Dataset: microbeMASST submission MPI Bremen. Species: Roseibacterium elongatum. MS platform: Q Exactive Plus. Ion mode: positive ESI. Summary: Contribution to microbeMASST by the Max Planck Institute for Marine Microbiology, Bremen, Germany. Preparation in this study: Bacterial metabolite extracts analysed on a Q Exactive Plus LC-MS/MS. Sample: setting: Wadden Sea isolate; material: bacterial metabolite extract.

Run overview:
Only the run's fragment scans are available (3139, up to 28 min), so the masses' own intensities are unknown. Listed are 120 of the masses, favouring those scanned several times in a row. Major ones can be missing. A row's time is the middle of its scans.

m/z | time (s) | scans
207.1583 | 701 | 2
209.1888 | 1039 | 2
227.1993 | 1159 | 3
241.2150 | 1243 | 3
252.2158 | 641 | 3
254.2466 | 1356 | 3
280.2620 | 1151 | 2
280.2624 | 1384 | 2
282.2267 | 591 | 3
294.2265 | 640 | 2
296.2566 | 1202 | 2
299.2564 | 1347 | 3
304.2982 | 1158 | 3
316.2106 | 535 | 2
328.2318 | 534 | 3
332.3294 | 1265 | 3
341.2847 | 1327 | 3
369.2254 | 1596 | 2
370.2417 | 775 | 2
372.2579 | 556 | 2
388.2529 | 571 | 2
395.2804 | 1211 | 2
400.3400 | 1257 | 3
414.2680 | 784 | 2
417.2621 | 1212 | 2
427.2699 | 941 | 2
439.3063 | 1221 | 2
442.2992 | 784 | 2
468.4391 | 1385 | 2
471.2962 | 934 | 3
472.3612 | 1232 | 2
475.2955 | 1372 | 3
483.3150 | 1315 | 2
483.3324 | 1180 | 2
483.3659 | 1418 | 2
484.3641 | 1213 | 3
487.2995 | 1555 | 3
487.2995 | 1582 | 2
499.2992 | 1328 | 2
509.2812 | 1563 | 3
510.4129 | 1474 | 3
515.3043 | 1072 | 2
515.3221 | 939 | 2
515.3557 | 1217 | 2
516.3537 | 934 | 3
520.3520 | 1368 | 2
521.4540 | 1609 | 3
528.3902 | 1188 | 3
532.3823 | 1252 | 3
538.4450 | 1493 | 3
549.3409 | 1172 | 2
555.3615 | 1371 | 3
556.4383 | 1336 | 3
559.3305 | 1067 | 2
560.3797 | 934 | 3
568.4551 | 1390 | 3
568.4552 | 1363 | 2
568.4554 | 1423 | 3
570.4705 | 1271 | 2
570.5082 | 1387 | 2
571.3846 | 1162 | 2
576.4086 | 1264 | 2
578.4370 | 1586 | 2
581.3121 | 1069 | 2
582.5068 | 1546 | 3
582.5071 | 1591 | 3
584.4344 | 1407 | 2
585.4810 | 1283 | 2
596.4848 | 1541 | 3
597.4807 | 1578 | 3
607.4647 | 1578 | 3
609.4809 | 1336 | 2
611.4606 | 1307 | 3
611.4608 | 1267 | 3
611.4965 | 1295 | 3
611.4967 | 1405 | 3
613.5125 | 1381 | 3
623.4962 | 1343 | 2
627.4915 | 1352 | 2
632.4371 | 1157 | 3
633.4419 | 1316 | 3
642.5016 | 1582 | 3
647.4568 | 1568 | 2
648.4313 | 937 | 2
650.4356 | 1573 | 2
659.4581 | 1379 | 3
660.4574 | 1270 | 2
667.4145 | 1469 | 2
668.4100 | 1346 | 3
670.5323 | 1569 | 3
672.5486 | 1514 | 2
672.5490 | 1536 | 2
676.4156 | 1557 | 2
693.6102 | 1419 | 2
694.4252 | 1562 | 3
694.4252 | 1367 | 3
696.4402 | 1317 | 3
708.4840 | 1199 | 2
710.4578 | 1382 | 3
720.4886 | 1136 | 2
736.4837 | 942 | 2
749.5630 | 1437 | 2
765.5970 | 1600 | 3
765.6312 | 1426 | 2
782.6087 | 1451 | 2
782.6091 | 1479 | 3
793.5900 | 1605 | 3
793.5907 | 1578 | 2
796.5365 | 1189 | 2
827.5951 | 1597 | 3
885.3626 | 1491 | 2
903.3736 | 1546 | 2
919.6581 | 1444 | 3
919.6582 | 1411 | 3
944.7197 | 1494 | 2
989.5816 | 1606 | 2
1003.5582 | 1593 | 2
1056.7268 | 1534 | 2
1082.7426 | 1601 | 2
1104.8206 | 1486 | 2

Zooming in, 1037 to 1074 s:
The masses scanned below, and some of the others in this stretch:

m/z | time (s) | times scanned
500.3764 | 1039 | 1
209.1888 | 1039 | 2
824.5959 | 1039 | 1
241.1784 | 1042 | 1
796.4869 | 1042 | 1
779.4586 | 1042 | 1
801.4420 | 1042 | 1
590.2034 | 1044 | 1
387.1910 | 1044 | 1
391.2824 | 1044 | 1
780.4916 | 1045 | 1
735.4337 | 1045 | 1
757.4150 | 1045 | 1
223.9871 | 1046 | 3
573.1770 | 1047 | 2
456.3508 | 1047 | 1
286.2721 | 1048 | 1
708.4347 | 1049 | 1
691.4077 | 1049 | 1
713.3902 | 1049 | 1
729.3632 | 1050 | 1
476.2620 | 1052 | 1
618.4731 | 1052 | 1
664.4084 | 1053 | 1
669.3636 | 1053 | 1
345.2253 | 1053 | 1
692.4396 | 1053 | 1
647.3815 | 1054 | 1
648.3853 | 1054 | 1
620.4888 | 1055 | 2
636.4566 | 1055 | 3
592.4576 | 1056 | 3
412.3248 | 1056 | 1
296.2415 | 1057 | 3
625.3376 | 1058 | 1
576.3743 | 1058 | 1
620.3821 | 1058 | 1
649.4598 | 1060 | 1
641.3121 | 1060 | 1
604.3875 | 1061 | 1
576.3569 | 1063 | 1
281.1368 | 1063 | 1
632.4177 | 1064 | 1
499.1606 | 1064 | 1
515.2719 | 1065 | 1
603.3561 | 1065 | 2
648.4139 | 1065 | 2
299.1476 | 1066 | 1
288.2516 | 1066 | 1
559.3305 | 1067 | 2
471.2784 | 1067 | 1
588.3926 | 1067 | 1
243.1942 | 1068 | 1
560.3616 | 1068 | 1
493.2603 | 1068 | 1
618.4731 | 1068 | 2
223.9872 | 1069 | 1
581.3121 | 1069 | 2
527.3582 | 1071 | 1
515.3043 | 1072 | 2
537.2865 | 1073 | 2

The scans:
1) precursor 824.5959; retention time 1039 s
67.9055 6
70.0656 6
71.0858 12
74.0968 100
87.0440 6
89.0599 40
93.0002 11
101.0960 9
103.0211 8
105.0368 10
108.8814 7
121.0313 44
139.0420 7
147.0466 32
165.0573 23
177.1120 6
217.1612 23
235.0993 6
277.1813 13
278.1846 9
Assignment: Fragments with one fitting formula: 101.0960 C6H13O+, 89.0599 C4H9O2+, 87.0440 C4H7O2+, 74.0968 C4H12N+, 71.0858 C5H11+, 70.0656 C4H8N+. Often a marker: 89.0599 (polyethylene glycol unit); isomers are possible.

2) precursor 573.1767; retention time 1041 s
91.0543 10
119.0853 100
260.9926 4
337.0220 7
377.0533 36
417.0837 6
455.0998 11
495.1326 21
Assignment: Neutral losses: C6H6 to 495.1326. Fragments with one fitting formula: 119.0853 C9H11+, 91.0543 C7H7+.

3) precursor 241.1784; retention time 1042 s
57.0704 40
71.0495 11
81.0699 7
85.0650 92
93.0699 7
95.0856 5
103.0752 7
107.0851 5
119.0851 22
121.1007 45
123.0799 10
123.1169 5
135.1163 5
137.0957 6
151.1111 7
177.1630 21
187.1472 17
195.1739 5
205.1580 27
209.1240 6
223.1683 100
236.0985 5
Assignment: Ion formula C14H25O3+; adduct and structure open.
Peaks: 223.1683 C14H23O2+ (H2O lost); 205.1580 C14H21O+ (2 H2O lost); 195.1739 C13H23O+ (CH2O2 lost); 187.1472 C14H19+ (3 H2O lost); 177.1630 C13H21+ (CH2O2 + H2O lost); 151.1111 C10H15O+ (C4H10O2 lost); 137.0957 C9H13O+; 135.1163 C10H15+; 123.0799 C8H11O+; 121.1007 C9H13+; 119.0851 C9H11+; 107.0851 C8H11+; 103.0752 C5H11O2+; 95.0856 C7H11+; 93.0699 C7H9+; 85.0650 C5H9O+; 81.0699 C6H9+; 71.0495 C4H7O+; 57.0704 C4H9+

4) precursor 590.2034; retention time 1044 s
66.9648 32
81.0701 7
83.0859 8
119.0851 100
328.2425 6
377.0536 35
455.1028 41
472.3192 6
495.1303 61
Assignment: Fragments with one fitting formula: 119.0851 C9H11+, 83.0859 C6H11+, 81.0701 C6H9+.

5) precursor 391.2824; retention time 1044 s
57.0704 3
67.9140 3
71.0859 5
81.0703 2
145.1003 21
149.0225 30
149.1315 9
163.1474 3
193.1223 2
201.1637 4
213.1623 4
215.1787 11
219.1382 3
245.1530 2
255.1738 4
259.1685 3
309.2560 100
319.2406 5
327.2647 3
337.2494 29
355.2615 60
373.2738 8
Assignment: 12-Ketolithocholic acid, C24H38O4, [M+H]+, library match (level 2). SMILES CC(CCC(=O)O)C1CCC2C3CCC4CC(O)CCC4(C)C3CC(=O)C12C.
Peaks: 373.2738 C24H37O3+ (H2O lost); 355.2615 C24H35O2+ (2 H2O lost); 319.2406 C24H31+; 259.1685 C17H23O2+; 245.1530 C16H21O2+; 215.1787 C16H23+; 201.1637 C15H21+; 193.1223 C12H17O2+; 163.1474 C12H19+; 149.1315 C11H17+; 149.0225 C8H5O3+; 145.1003 C11H13+; 81.0703 C6H9+

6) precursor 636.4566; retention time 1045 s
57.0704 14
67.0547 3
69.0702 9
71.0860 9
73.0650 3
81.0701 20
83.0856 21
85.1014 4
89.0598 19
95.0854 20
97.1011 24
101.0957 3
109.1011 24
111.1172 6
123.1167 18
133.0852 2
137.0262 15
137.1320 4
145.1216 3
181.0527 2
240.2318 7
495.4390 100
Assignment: Level 3: PE 28:0 | C33H66NO8P | [M+H]+.
Peaks: 495.4390 C31H59O4+; 240.2318 C15H30NO+; 137.1320 C10H17+; 111.1172 C8H15+; 109.1011 C8H13+; 97.1011 C7H13+; 95.0854 C7H11+; 83.0856 C6H11+; 81.0701 C6H9+; 71.0860 C5H11+; 69.0702 C5H9+; 57.0704 C4H9+

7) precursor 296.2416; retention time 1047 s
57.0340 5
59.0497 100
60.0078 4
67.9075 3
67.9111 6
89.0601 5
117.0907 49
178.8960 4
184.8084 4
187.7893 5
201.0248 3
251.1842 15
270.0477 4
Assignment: Ion C14H34NO5+, likely [M+NH4]+ of C14H30O5; structure open.
Structure candidates for C14H30O5 [M+NH4]+, most likely first: CCOCC(C)OCC(C)OCC(C)OCC(C)O (0.27); 2-[2-[2-(2-ethoxypropoxy)propoxy]propoxy]propan-1-ol, CCOC(C)COC(C)COC(C)COC(C)CO (0.08); CCOCCCOCCCOCCCOCCCO (in silico) (0.03); other (0.62)
Peaks: 251.1842 C12H27O5+ (C2H7N lost); 117.0907 C6H13O2+; 89.0601 C4H9O2+; 59.0497 C3H7O+; 57.0340 C3H5O+

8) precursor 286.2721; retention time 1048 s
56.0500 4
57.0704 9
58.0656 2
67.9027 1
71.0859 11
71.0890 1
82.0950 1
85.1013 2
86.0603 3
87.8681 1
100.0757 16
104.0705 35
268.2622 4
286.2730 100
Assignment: Ion C17H36NO2+, likely [M+H]+ of C17H35NO2; structure open.
Structure candidates for C17H35NO2 [M+H]+, most likely first: 4-oxido-4-tridecylmorpholin-4-ium, CCCCCCCCCCCCC[N+]1([O-])CCOCC1 (0.10); other (0.90)
Peaks: 286.2730 C17H36NO2+ precursor; 268.2622 C17H34NO+ (H2O lost); 104.0705 C4H10NO2+; 100.0757 C5H10NO+; 86.0603 C4H8NO+; 85.1013 C6H13+; 71.0859 C5H11+; 58.0656 C3H8N+; 57.0704 C4H9+; 56.0500 C3H6N+

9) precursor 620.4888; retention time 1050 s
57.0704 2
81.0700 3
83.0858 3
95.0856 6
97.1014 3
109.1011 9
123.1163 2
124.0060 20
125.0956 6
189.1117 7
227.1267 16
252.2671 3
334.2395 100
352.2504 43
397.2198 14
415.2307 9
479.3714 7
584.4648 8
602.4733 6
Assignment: [M+H]+ of C34H69NO6S; a weak lead is Sulfobacin A, CC(C)CCCCCCCCCCCC(O)CC(=O)NC(CS(=O)(=O)O)C(O)CCCCCCCCCCCC(C)C or something close to it.
Peaks: 352.2504 C17H38NO4S+; 334.2395 C17H36NO3S+; 227.1267 C12H19O4+; 189.1117 C9H17O4+; 125.0956 C8H13O+; 124.0060 C2H6NO3S+; 109.1011 C8H13+; 95.0856 C7H11+

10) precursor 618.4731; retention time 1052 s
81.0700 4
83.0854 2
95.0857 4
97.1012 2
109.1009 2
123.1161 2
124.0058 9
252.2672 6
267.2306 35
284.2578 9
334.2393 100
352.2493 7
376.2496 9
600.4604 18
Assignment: Ion C34H68NO6S+, likely [M+H]+ of C34H67NO6S; structure open. Class: Fatty Acyls.
Structure candidates for C34H67NO6S [M+H]+, most likely first: CC(C)CCCCCCCCCCCC(=O)CC(=O)NC(CS(=O)(=O)O)C(O)CCCCCCCCCCCC(C)C (in silico) (0.10); other (0.90)
Peaks: 376.2496 C19H38NO4S+; 334.2393 C17H36NO3S+; 284.2578 C17H34NO2+; 267.2306 C17H31O2+; 124.0058 C2H6NO3S+

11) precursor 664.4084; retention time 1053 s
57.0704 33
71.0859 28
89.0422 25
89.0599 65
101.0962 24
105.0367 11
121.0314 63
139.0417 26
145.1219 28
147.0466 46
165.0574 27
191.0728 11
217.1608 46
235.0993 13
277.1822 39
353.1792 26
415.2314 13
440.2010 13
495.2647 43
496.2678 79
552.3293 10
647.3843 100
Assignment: Formula C37H59N3O4S ([M+Na]+), rings plus double bonds: 10. No structure assigned.
Peaks: 647.3843 C37H56N2NaO4S+ (NH3 lost); 495.2647 C27H40N2NaO3S+; 415.2314 C26H34NNaS+•; 353.1792 C19H29O4S+; 235.0993 C10H19O4S+; 191.0728 C8H15O3S+; 165.0574 C6H13O3S+; 147.0466 C6H11O2S+; 145.1219 C8H17O2+; 139.0417 C4H11O3S+; 121.0314 C4H9O2S+; 105.0367 C4H9OS+; 101.0962 C6H13O+; 89.0422 C4H9S+; 71.0859 C5H11+; 57.0704 C4H9+

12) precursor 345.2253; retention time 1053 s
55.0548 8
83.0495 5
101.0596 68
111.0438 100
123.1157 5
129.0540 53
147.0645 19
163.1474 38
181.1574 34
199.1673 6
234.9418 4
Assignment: Ion C18H33O6+, likely [M+H]+ of C18H32O6; structure open. Class: Fatty Acyls.
Structure candidates for C18H32O6 [M+H]+, most likely first: O=C(O)CCCCCCCCCCCOC(=O)CCCCC(=O)O (in silico) (0.12); CCCCCCCCCC(CC(=O)O)OC(=O)CCCCC(=O)O (in silico) (0.03); other (0.85)
Peaks: 163.1474 C12H19+; 147.0645 C6H11O4+; 129.0540 C6H9O3+; 111.0438 C6H7O2+; 101.0596 C5H9O2+; 83.0495 C5H7O+; 55.0548 C4H7+

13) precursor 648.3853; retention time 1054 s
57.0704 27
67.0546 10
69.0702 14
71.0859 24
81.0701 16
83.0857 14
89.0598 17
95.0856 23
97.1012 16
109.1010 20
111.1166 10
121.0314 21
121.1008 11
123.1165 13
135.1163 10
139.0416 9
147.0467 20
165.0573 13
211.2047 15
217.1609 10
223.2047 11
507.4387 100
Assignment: Fragments with one fitting formula: 135.1163 C10H15+, 121.1008 C9H13+, 111.1166 C8H15+, 109.1010 C8H13+, 97.1012 C7H13+, 95.0856 C7H11+, 89.0598 C4H9O2+, 83.0857 C6H11+, 81.0701 C6H9+, 71.0859 C5H11+, 69.0702 C5H9+, 67.0546 C5H7+, 57.0704 C4H9+. Often a marker: 89.0598 (polyethylene glycol unit); isomers are possible.

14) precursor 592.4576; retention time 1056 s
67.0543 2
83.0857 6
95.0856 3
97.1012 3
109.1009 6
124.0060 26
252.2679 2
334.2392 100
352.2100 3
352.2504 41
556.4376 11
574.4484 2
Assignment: Ion C32H66NO6S+, likely [M+H]+ of C32H65NO6S; structure open.

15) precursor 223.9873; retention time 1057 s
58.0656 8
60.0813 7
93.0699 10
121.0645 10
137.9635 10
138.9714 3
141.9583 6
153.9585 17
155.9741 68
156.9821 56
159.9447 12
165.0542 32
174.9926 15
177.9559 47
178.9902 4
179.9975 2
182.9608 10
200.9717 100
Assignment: Likely inorganic or metal-containing ion.

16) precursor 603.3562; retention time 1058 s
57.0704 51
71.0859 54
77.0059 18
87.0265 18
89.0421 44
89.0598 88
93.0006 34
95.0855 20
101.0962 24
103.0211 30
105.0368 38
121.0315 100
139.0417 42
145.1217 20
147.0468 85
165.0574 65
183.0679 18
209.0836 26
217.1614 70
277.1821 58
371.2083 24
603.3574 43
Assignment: Fragments with one fitting formula: 101.0962 C6H13O+, 95.0855 C7H11+, 89.0598 C4H9O2+, 71.0859 C5H11+, 57.0704 C4H9+. Often a marker: 89.0598 (polyethylene glycol unit); isomers are possible.

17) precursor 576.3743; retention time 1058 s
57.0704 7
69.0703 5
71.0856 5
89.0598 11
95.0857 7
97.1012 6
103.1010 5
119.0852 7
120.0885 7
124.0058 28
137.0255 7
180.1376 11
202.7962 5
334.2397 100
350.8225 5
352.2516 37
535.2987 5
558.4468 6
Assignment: Best ion formula, uncertain: C26H58NO10S+. This spectrum alone may not be enough to confirm it.

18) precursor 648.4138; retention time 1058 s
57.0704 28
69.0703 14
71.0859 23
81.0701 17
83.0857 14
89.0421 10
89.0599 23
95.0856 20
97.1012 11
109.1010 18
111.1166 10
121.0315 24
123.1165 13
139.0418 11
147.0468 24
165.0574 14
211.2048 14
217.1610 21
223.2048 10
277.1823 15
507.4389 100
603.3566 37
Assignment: Fragments with one fitting formula: 111.1166 C8H15+, 109.1010 C8H13+, 97.1012 C7H13+, 95.0856 C7H11+, 89.0599 C4H9O2+, 83.0857 C6H11+, 81.0701 C6H9+, 71.0859 C5H11+, 69.0703 C5H9+, 57.0704 C4H9+. Often a marker: 89.0599 (polyethylene glycol unit); isomers are possible.

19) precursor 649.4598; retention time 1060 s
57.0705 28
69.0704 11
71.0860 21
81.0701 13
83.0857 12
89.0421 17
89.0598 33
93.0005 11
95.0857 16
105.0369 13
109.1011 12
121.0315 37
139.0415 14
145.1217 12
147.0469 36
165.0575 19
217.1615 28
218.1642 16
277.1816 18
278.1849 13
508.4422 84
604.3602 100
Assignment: Ion formula C34H67NO8P+; adduct and structure open. What was isolated is the M+1 isotope of that ion.

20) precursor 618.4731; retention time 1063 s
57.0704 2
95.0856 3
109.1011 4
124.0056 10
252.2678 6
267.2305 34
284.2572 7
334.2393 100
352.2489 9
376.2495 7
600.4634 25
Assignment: Ion C34H68NO6S+, likely [M+H]+ of C34H67NO6S; structure open.
Structure candidates for C34H67NO6S [M+H]+, most likely first: CC(C)CCCCCCCCCCCC(=O)CC(=O)NC(CS(=O)(=O)O)C(O)CCCCCCCCCCCC(C)C (in silico) (0.10); other (0.90)
Peaks: 600.4634 C34H66NO5S+ (H2O lost); 334.2393 C17H36NO3S+; 284.2572 C17H34NO2+; 267.2305 C17H31O2+; 252.2678 C17H34N+; 124.0056 C2H6NO3S+

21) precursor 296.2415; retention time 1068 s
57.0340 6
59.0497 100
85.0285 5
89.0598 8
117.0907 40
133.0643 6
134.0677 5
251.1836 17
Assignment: Ion C14H34NO5+, likely [M+NH4]+ of C14H30O5; structure open.
Structure candidates for C14H30O5 [M+NH4]+, most likely first: CCOCC(C)OCC(C)OCC(C)OCC(C)O (0.27); 2-[2-[2-(2-ethoxypropoxy)propoxy]propoxy]propan-1-ol, CCOC(C)COC(C)COC(C)COC(C)CO (0.08); CCOCCCOCCCOCCCOCCCO (in silico) (0.03); other (0.62)
Peaks: 117.0907 C6H13O2+; 89.0598 C4H9O2+; 85.0285 C4H5O2+; 59.0497 C3H7O+; 57.0340 C3H5O+

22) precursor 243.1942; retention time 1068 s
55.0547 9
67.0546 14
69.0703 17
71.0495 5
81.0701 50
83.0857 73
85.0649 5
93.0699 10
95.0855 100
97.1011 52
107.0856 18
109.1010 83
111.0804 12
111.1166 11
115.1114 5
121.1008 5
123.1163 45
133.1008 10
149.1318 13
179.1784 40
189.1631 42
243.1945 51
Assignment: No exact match. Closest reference: FA 18:2;O ([M+H]+ 297.2424), shifted by -54.0470 (-C4H6). Likely C14H26O3, observed as [M+H]+. The link is tentative.
Peaks: 243.1945 C14H27O3+ precursor; 189.1631 C14H21+ (3 H2O lost); 149.1318 C11H17+; 133.1008 C10H13+; 121.1008 C9H13+; 111.1166 C8H15+; 111.0804 C7H11O+; 109.1010 C8H13+; 107.0856 C8H11+; 97.1011 C7H13+; 95.0855 C7H11+; 93.0699 C7H9+; 85.0649 C5H9O+; 83.0857 C6H11+; 81.0701 C6H9+; 71.0495 C4H7O+; 69.0703 C5H9+; 67.0546 C5H7+; 55.0547 C4H7+

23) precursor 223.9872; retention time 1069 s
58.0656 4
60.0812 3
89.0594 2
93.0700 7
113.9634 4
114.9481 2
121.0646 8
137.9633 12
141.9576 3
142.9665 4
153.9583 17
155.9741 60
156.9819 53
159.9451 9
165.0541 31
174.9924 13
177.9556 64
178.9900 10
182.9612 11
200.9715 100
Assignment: Likely inorganic or metal-containing ion.

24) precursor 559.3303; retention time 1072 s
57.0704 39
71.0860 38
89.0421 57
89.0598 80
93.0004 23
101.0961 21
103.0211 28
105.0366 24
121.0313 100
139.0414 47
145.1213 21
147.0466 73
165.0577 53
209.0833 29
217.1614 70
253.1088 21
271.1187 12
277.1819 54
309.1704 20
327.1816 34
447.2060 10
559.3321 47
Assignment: Fragments with one fitting formula: 101.0961 C6H13O+, 89.0598 C4H9O2+, 71.0860 C5H11+, 57.0704 C4H9+. Often a marker: 89.0598 (polyethylene glycol unit); isomers are possible.

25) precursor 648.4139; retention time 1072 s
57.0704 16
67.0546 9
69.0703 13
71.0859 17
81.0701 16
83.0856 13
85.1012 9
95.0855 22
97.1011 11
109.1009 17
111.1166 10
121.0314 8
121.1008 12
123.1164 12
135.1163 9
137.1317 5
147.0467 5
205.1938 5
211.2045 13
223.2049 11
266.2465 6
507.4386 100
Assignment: Fragments with one fitting formula: 137.1317 C10H17+, 135.1163 C10H15+, 121.1008 C9H13+, 111.1166 C8H15+, 109.1009 C8H13+, 97.1011 C7H13+, 95.0855 C7H11+, 85.1012 C6H13+, 83.0856 C6H11+, 81.0701 C6H9+, 71.0859 C5H11+, 69.0703 C5H9+, 67.0546 C5H7+, 57.0704 C4H9+.

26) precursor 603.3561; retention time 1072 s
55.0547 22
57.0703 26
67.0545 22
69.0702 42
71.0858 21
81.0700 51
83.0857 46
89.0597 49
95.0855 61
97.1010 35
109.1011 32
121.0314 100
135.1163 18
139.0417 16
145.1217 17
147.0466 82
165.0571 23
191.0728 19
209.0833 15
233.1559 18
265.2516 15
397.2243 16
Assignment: Fragments with one fitting formula: 135.1163 C10H15+, 109.1011 C8H13+, 97.1010 C7H13+, 95.0855 C7H11+, 89.0597 C4H9O2+, 83.0857 C6H11+, 81.0700 C6H9+, 71.0858 C5H11+, 69.0702 C5H9+, 67.0545 C5H7+, 57.0703 C4H9+, 55.0547 C4H7+. Often a marker: 89.0597 (polyethylene glycol unit); isomers are possible.

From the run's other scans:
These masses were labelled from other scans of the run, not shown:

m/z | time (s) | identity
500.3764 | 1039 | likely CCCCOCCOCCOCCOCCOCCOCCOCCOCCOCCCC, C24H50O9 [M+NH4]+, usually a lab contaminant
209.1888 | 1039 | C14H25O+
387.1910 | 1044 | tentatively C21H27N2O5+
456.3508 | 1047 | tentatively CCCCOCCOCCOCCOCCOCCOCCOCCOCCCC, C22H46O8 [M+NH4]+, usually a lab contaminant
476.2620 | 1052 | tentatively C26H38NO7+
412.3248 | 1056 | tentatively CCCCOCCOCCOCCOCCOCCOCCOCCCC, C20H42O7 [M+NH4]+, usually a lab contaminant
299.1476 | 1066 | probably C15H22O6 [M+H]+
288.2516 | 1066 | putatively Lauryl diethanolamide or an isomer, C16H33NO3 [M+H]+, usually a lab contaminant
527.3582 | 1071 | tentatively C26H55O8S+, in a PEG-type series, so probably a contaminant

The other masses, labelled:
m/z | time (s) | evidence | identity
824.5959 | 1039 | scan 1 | unlabelled
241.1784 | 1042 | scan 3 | C14H25O3+
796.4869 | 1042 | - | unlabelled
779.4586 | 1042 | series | probably a PEG-type polymer or detergent, in a series 44.026 Da apart in neutral mass
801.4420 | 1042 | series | probably a PEG-type polymer or detergent, in a series 44.026 Da apart in neutral mass
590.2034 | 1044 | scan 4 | unlabelled
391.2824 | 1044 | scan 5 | putatively 12-Ketolithocholic acid, C24H38O4 [M+H]+
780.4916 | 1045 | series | probably a PEG-type polymer or detergent, in a series 44.026 Da apart in neutral mass
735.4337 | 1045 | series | probably a PEG-type polymer or detergent, in a series 44.026 Da apart in neutral mass
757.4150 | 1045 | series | probably a PEG-type polymer or detergent, in a series 44.026 Da apart in neutral mass
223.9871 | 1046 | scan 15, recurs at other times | probably an inorganic or metal-containing ion (perhaps background, or a peak's tail)
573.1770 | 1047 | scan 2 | unlabelled
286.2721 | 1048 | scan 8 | probably C17H35NO2 [M+H]+
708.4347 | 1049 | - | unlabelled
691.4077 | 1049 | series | probably a PEG-type polymer or detergent, in a series 44.026 Da apart in neutral mass
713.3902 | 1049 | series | probably a PEG-type polymer or detergent, in a series 44.026 Da apart in neutral mass
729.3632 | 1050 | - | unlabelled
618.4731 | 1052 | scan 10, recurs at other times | probably C34H67NO6S [M+H]+ (perhaps background, or a peak's tail)
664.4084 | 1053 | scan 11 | probably C37H59N3O4S [M+Na]+
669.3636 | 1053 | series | probably a PEG-type polymer or detergent, in a series 44.026 Da apart in neutral mass
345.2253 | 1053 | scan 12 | probably C18H32O6 [M+H]+
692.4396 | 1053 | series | probably a PEG-type polymer or detergent, in a series 44.026 Da apart in neutral mass
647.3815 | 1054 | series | probably a PEG-type polymer or detergent, in a series 44.026 Da apart in neutral mass
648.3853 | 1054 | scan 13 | unlabelled
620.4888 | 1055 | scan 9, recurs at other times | tentatively Sulfobacin A or an isomer, C34H69NO6S [M+H]+ (perhaps background, or a peak's tail)
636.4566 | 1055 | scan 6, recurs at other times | PE 28:0, C33H66NO8P [M+H]+ (perhaps background, or a peak's tail)
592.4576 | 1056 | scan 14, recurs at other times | probably C32H65NO6S [M+H]+ (perhaps background, or a peak's tail)
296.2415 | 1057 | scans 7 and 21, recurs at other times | probably C14H30O5 [M+NH4]+ (perhaps background, or a peak's tail)
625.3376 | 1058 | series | probably a PEG-type polymer or detergent, in a series 44.026 Da apart in neutral mass
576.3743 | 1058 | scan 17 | tentatively C26H58NO10S+
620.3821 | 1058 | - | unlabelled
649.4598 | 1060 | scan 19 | perhaps an isotope peak of C34H67NO8P+
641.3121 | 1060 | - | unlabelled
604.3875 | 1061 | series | probably a PEG-type polymer or detergent, in a series 44.026 Da apart in neutral mass
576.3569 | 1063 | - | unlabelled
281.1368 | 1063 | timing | probably [M+H-H2O]+ of the molecule that gives 299.1476 (C15H22O6)
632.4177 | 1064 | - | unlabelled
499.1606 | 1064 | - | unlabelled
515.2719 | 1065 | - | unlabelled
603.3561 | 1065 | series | probably a PEG-type polymer or detergent, in a series 44.026 Da apart in neutral mass
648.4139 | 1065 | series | probably a PEG-type polymer or detergent, in a series 44.026 Da apart in neutral mass
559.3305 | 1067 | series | probably a PEG-type polymer or detergent, in a series 44.026 Da apart in neutral mass
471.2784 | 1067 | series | probably a PEG-type polymer or detergent, in a series 44.026 Da apart in neutral mass
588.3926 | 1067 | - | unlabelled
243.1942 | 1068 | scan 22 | probably C14H26O3 [M+H]+
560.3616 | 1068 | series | probably a PEG-type polymer or detergent, in a series 44.026 Da apart in neutral mass
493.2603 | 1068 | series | probably a PEG-type polymer or detergent, in a series 44.026 Da apart in neutral mass
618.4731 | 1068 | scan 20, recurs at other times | probably C34H67NO6S [M+H]+ (perhaps background, or a peak's tail)
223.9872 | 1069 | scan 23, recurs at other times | probably an inorganic or metal-containing ion (perhaps background, or a peak's tail)
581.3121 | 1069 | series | probably a PEG-type polymer or detergent, in a series 44.026 Da apart in neutral mass
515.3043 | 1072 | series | probably a PEG-type polymer or detergent, in a series 44.026 Da apart in neutral mass
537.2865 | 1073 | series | probably a PEG-type polymer or detergent, in a series 44.026 Da apart in neutral mass

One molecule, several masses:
- At 1066 s, 2 masses probably come from one molecule, C15H22O6: 299.1476 [M+H]+ and 281.1368 [M+H-H2O]+.